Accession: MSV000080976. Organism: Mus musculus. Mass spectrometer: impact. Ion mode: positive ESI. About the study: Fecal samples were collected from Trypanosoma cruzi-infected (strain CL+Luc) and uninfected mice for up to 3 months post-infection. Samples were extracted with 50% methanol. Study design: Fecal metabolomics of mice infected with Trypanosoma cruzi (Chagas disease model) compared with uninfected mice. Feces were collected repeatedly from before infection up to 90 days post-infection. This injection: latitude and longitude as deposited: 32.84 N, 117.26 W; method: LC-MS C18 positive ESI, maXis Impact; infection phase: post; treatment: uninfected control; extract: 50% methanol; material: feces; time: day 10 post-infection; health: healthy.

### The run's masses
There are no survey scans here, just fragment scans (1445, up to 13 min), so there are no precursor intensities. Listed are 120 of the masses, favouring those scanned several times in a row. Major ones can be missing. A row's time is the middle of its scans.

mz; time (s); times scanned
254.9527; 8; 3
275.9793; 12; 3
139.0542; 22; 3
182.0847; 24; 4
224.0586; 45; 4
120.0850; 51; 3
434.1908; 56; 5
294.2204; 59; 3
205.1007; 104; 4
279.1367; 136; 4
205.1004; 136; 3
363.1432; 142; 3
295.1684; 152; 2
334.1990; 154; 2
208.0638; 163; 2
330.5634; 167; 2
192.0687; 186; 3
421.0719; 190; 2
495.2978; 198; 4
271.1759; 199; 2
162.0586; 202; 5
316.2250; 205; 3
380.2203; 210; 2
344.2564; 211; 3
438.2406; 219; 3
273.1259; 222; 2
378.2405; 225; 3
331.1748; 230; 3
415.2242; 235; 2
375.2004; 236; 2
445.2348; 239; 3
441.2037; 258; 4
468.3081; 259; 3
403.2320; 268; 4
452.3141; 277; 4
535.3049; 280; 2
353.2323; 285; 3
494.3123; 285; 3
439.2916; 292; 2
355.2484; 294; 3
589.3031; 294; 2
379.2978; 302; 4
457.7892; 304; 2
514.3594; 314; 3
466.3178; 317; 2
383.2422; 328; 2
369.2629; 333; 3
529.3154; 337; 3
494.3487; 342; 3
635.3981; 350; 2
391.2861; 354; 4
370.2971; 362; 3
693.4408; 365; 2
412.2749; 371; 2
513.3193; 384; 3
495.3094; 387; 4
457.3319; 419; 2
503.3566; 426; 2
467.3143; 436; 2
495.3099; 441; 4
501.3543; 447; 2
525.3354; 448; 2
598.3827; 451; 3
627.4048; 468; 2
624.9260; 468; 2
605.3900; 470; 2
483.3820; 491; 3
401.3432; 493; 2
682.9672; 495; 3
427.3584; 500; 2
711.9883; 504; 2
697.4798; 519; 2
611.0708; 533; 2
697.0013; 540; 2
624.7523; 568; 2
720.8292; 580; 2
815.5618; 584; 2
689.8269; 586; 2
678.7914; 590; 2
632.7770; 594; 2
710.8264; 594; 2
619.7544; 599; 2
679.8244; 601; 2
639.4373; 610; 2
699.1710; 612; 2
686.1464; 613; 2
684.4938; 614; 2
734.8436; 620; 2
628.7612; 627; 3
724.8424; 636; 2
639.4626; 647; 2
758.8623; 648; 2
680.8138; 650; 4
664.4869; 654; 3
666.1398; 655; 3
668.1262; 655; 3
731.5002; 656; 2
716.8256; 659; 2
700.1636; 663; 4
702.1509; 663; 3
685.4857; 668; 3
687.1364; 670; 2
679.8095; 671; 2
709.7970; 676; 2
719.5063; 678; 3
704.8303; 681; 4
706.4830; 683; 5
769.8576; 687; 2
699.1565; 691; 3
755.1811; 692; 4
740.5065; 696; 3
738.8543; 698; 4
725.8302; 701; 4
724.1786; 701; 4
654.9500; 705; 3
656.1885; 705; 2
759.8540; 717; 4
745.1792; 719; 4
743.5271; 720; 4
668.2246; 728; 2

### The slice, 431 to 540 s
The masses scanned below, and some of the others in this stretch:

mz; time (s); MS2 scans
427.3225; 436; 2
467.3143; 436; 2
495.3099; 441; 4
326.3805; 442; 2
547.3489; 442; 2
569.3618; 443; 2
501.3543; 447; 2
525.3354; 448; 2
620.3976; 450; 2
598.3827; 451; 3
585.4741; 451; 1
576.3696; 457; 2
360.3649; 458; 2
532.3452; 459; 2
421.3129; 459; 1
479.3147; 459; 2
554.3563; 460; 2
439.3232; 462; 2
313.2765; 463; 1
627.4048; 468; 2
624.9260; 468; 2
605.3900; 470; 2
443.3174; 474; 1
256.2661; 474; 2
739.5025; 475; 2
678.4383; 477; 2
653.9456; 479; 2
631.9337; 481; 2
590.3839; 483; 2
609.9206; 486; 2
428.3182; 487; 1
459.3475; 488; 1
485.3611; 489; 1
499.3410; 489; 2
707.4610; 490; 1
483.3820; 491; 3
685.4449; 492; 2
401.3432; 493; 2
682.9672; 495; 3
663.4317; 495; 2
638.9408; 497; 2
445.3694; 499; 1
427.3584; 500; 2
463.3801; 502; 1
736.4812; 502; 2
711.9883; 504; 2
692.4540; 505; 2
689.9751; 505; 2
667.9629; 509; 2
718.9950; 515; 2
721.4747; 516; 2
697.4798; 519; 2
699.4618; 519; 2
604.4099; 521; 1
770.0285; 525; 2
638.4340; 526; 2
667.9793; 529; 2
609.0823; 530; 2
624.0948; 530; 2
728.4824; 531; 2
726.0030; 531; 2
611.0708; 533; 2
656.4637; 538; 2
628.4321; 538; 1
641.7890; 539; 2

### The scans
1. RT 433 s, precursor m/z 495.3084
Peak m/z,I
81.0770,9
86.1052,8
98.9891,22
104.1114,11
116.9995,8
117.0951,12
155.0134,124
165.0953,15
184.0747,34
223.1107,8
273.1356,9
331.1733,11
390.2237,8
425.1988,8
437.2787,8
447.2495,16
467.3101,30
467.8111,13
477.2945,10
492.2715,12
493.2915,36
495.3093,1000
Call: Ion formula probably C26H43N2O7+. A better scan would help confirm this.

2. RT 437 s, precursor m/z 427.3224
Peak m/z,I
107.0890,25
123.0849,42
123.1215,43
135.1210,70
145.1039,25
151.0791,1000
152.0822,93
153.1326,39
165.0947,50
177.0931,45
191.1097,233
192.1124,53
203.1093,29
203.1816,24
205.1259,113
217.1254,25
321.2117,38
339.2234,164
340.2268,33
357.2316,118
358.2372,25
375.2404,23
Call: Likely formula C28H42O3 ([M+H]+, ion C28H43O3+). Much of the strong signal is not assigned to this ion.

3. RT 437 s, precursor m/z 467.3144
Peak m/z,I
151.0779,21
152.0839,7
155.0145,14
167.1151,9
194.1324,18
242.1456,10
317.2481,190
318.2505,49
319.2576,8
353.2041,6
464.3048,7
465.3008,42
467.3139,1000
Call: Ion formula probably C28H44NaO4+. A better scan would help confirm this. Confidence 0.82.
Annotated peaks: 467.3139 C28H44NaO4+ (precursor); 317.2481 C21H33O2+

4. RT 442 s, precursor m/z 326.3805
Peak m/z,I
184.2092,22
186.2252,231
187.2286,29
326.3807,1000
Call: Ion formula probably C22H48N+. A better scan would help confirm this.

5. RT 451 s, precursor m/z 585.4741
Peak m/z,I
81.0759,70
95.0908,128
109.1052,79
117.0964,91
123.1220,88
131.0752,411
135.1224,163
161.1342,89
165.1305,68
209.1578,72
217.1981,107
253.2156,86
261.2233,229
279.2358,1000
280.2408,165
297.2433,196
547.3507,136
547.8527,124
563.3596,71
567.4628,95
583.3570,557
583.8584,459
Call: Ion formula probably C34H65O7+. A better scan would help confirm this. Much of the strong signal is not assigned to this ion.

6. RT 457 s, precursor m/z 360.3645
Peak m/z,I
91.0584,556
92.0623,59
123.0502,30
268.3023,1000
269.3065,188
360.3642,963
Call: Ion formula probably C25H46N+. A better scan would help confirm this.

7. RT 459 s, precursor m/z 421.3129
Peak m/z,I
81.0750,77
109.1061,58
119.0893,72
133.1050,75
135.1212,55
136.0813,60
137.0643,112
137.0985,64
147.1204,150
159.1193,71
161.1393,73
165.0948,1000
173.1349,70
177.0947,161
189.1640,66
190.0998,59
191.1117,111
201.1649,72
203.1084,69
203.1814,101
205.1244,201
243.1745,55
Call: Ion formula probably C29H41O2+. A better scan would help confirm this. Much of the strong signal is not assigned to this ion.

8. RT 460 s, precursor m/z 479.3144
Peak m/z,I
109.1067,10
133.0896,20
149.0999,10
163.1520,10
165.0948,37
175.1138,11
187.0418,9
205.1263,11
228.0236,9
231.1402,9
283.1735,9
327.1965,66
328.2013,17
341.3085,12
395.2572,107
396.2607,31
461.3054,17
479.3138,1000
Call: Likely formula C29H44O4 ([M+Na]+, ion C29H44NaO4+). Confidence 0.76.
Annotated peaks: 479.3138 C29H44NaO4+ (precursor); 461.3054 C29H42NaO3+; 395.2572 C24H36NaO3+; 327.1965 C21H27O3+
Structure candidates for C29H44O4 [M+Na]+, most likely first: CC(C)=CC(O)C(O)C(C)=CCCC(C)=CCCC1(C)CCc2c(C)c(O)c(C)c(C)c2O1 (in silico): 8%; CC(=CCCC(C)=CCCC1(C)CCc2c(C)c(O)c(C)c(C)c2O1)CCC=C(CO)CO: 4%; something else: 88%

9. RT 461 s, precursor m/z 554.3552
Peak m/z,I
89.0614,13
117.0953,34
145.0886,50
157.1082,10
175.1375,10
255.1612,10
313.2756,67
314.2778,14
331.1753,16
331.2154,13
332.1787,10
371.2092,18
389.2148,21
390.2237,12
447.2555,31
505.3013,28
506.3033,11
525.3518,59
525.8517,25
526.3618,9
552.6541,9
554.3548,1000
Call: Losses from the precursor: CO to 526.3618.

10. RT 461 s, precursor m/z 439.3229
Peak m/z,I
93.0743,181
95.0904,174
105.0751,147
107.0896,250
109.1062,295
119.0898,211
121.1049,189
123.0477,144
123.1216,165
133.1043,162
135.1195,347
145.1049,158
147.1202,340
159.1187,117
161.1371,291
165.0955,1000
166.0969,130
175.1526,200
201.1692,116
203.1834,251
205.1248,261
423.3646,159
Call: No annotation.

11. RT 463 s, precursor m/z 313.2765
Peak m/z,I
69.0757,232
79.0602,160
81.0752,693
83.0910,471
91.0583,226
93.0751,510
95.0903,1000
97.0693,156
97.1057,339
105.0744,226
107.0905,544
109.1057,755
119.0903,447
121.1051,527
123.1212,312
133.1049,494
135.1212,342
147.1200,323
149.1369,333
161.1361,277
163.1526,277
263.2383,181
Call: Ion formula probably C19H37O3+. Much of the strong signal is not assigned to this ion.

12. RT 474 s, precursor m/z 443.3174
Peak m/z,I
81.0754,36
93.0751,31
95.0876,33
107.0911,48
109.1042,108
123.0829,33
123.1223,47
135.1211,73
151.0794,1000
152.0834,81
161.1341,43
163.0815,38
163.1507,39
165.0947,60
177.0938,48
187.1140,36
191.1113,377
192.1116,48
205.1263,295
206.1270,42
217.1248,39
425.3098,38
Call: Ion formula probably C28H43O4+. A better scan would help confirm this. Much of the strong signal is not assigned to this ion.

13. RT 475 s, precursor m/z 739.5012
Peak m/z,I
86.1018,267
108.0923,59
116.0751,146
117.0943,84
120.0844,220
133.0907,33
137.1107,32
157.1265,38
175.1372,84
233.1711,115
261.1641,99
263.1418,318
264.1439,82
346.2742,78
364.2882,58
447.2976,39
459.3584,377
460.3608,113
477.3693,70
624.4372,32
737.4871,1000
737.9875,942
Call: Ion formula probably C42H67N4O7+. A better scan would help confirm this.

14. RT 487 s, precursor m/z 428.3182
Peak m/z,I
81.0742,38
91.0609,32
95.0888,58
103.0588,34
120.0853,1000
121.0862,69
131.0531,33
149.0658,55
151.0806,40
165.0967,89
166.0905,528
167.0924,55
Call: Ion formula probably C27H42NO3+. A better scan would help confirm this. Much of the strong signal is not assigned to this ion.

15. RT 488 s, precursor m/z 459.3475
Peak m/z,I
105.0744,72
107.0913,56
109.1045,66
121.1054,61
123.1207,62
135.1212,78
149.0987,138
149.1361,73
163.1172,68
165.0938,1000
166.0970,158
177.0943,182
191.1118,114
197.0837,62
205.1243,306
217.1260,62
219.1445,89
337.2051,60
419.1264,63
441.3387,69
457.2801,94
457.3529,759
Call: Ion formula C29H47O4+; adduct and structure open. A better scan would help confirm this. Much of the strong signal is not assigned to this ion.

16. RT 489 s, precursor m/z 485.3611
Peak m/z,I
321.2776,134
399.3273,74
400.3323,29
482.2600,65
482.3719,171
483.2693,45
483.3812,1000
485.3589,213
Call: Ion formula C29H50NaO4+; adduct and structure open. Another ion of the same compound would help confirm this. Much of the strong signal is not assigned to this ion.

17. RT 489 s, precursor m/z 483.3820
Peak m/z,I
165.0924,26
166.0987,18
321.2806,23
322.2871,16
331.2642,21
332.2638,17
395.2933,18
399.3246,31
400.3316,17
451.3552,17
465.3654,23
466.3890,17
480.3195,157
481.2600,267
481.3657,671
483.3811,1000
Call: Ion formula probably C30H52NaO3+. A better scan would help confirm this.

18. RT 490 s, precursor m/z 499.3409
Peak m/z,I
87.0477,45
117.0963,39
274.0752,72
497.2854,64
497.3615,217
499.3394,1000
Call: Ion formula probably C29H48NaO5+. A better scan would help confirm this.

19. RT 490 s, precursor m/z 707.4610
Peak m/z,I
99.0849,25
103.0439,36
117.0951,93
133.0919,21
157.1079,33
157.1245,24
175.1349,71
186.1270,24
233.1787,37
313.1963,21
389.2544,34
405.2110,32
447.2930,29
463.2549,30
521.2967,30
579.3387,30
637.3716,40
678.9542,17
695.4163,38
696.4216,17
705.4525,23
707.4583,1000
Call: Ion formula probably C34H68NaO13+. A better scan would help confirm this.

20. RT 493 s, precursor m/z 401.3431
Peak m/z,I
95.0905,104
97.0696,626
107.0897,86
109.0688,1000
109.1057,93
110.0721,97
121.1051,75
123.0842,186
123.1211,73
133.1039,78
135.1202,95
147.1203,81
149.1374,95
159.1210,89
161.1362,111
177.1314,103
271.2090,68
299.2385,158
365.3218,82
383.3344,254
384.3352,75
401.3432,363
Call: Likely formula C27H44O2 ([M+H]+, ion C27H45O2+). Much of the strong signal is not assigned to this ion.

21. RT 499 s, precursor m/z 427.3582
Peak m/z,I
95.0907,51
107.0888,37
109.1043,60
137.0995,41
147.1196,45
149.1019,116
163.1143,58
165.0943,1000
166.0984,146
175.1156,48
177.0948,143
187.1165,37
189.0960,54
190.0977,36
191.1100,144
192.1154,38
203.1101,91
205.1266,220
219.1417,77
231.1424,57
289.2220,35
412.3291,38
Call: Ion formula C29H47O2+; adduct and structure open. A better scan would help confirm this. Much of the strong signal is not assigned to this ion.

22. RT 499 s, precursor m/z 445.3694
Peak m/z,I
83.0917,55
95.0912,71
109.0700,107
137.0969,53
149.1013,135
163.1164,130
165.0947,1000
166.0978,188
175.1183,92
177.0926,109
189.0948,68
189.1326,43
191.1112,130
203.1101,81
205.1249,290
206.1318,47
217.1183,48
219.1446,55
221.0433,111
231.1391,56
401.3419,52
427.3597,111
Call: Ion formula C29H49O3+; adduct and structure open. A better scan would help confirm this. Much of the strong signal is not assigned to this ion.

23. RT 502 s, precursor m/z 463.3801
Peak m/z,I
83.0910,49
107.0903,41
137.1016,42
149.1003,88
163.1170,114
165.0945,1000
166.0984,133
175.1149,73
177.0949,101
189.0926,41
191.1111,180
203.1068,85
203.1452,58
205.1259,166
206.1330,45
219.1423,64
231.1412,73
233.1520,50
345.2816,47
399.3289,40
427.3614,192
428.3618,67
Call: Ion formula probably C29H51O4+. Another ion of the same compound would help confirm this. Much of the strong signal is not assigned to this ion.

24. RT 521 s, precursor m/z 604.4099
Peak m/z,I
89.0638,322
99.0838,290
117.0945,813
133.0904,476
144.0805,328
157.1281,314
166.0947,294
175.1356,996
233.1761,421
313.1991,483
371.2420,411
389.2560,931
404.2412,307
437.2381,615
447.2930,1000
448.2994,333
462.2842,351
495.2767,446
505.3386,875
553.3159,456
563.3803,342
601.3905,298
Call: Ion formula probably C28H62NO10S+. The call may need more than this one scan.

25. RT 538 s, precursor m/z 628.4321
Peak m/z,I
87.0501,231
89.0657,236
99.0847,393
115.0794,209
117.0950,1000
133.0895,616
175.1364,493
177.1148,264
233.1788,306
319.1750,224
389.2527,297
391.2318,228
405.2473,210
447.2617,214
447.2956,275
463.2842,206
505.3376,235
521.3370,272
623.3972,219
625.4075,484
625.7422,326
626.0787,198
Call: Reads as siloxane background ion. A better scan would help confirm this. Confidence 0.88.

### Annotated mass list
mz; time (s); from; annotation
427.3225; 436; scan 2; probably C28H42O3 [M+H]+ (the spectrum may be mixed)
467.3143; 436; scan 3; tentatively C28H44NaO4+
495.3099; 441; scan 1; tentatively C26H43N2O7+
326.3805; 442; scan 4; tentatively C22H48N+
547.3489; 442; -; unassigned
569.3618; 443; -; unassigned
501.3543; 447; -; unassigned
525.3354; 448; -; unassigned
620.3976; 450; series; probably an ethoxylated polymer, one of a series 44.026 Da apart in neutral mass
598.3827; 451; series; probably an ethoxylated polymer, one of a series 44.026 Da apart in neutral mass
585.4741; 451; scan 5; tentatively C34H65O7+ (the spectrum may be mixed)
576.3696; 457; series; probably an ethoxylated polymer, one of a series 44.026 Da apart in neutral mass
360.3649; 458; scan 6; tentatively C25H46N+
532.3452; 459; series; probably an ethoxylated polymer, one of a series 44.026 Da apart in neutral mass
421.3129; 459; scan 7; tentatively C29H41O2+ (the spectrum may be mixed)
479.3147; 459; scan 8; probably C29H44O4 [M+Na]+
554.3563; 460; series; probably an ethoxylated polymer, one of a series 44.026 Da apart in neutral mass
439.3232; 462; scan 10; unassigned
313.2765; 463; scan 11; tentatively C19H37O3+ (the spectrum may be mixed)
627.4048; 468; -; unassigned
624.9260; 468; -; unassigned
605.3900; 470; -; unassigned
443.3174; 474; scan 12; tentatively C28H43O4+ (the spectrum may be mixed)
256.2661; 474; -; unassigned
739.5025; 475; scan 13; tentatively C42H67N4O7+
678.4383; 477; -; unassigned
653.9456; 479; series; probably an ethoxylated polymer, one of a series 44.026 Da apart in neutral mass
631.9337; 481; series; probably an ethoxylated polymer, one of a series 44.026 Da apart in neutral mass
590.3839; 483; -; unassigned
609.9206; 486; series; probably an ethoxylated polymer, one of a series 44.026 Da apart in neutral mass
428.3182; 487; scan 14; tentatively C27H42NO3+ (the spectrum may be mixed)
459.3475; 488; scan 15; probably C29H47O4+ (the spectrum may be mixed)
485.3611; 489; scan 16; probably C29H50NaO4+ (the spectrum may be mixed)
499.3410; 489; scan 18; tentatively C29H48NaO5+
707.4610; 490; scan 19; tentatively C34H68NaO13+
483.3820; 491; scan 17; tentatively C30H52NaO3+
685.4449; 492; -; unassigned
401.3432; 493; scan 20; probably C27H44O2 [M+H]+ (the spectrum may be mixed)
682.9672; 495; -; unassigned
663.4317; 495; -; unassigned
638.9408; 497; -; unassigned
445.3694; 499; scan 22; probably C29H49O3+ (the spectrum may be mixed)
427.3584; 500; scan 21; probably C29H47O2+ (the spectrum may be mixed)
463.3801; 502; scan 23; tentatively C29H51O4+ (the spectrum may be mixed)
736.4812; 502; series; probably an ethoxylated polymer, one of a series 44.026 Da apart in neutral mass
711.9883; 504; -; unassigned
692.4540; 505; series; probably an ethoxylated polymer, one of a series 44.026 Da apart in neutral mass
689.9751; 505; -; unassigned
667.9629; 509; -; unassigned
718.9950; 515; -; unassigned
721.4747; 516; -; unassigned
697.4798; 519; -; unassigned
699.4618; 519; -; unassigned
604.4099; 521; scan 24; tentatively C28H62NO10S+
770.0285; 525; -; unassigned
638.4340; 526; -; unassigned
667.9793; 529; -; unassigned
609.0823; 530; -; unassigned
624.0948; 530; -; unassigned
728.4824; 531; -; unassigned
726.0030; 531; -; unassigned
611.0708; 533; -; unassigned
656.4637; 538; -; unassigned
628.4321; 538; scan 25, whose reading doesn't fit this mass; probably an ethoxylated polymer, one of a series 44.026 Da apart in neutral mass
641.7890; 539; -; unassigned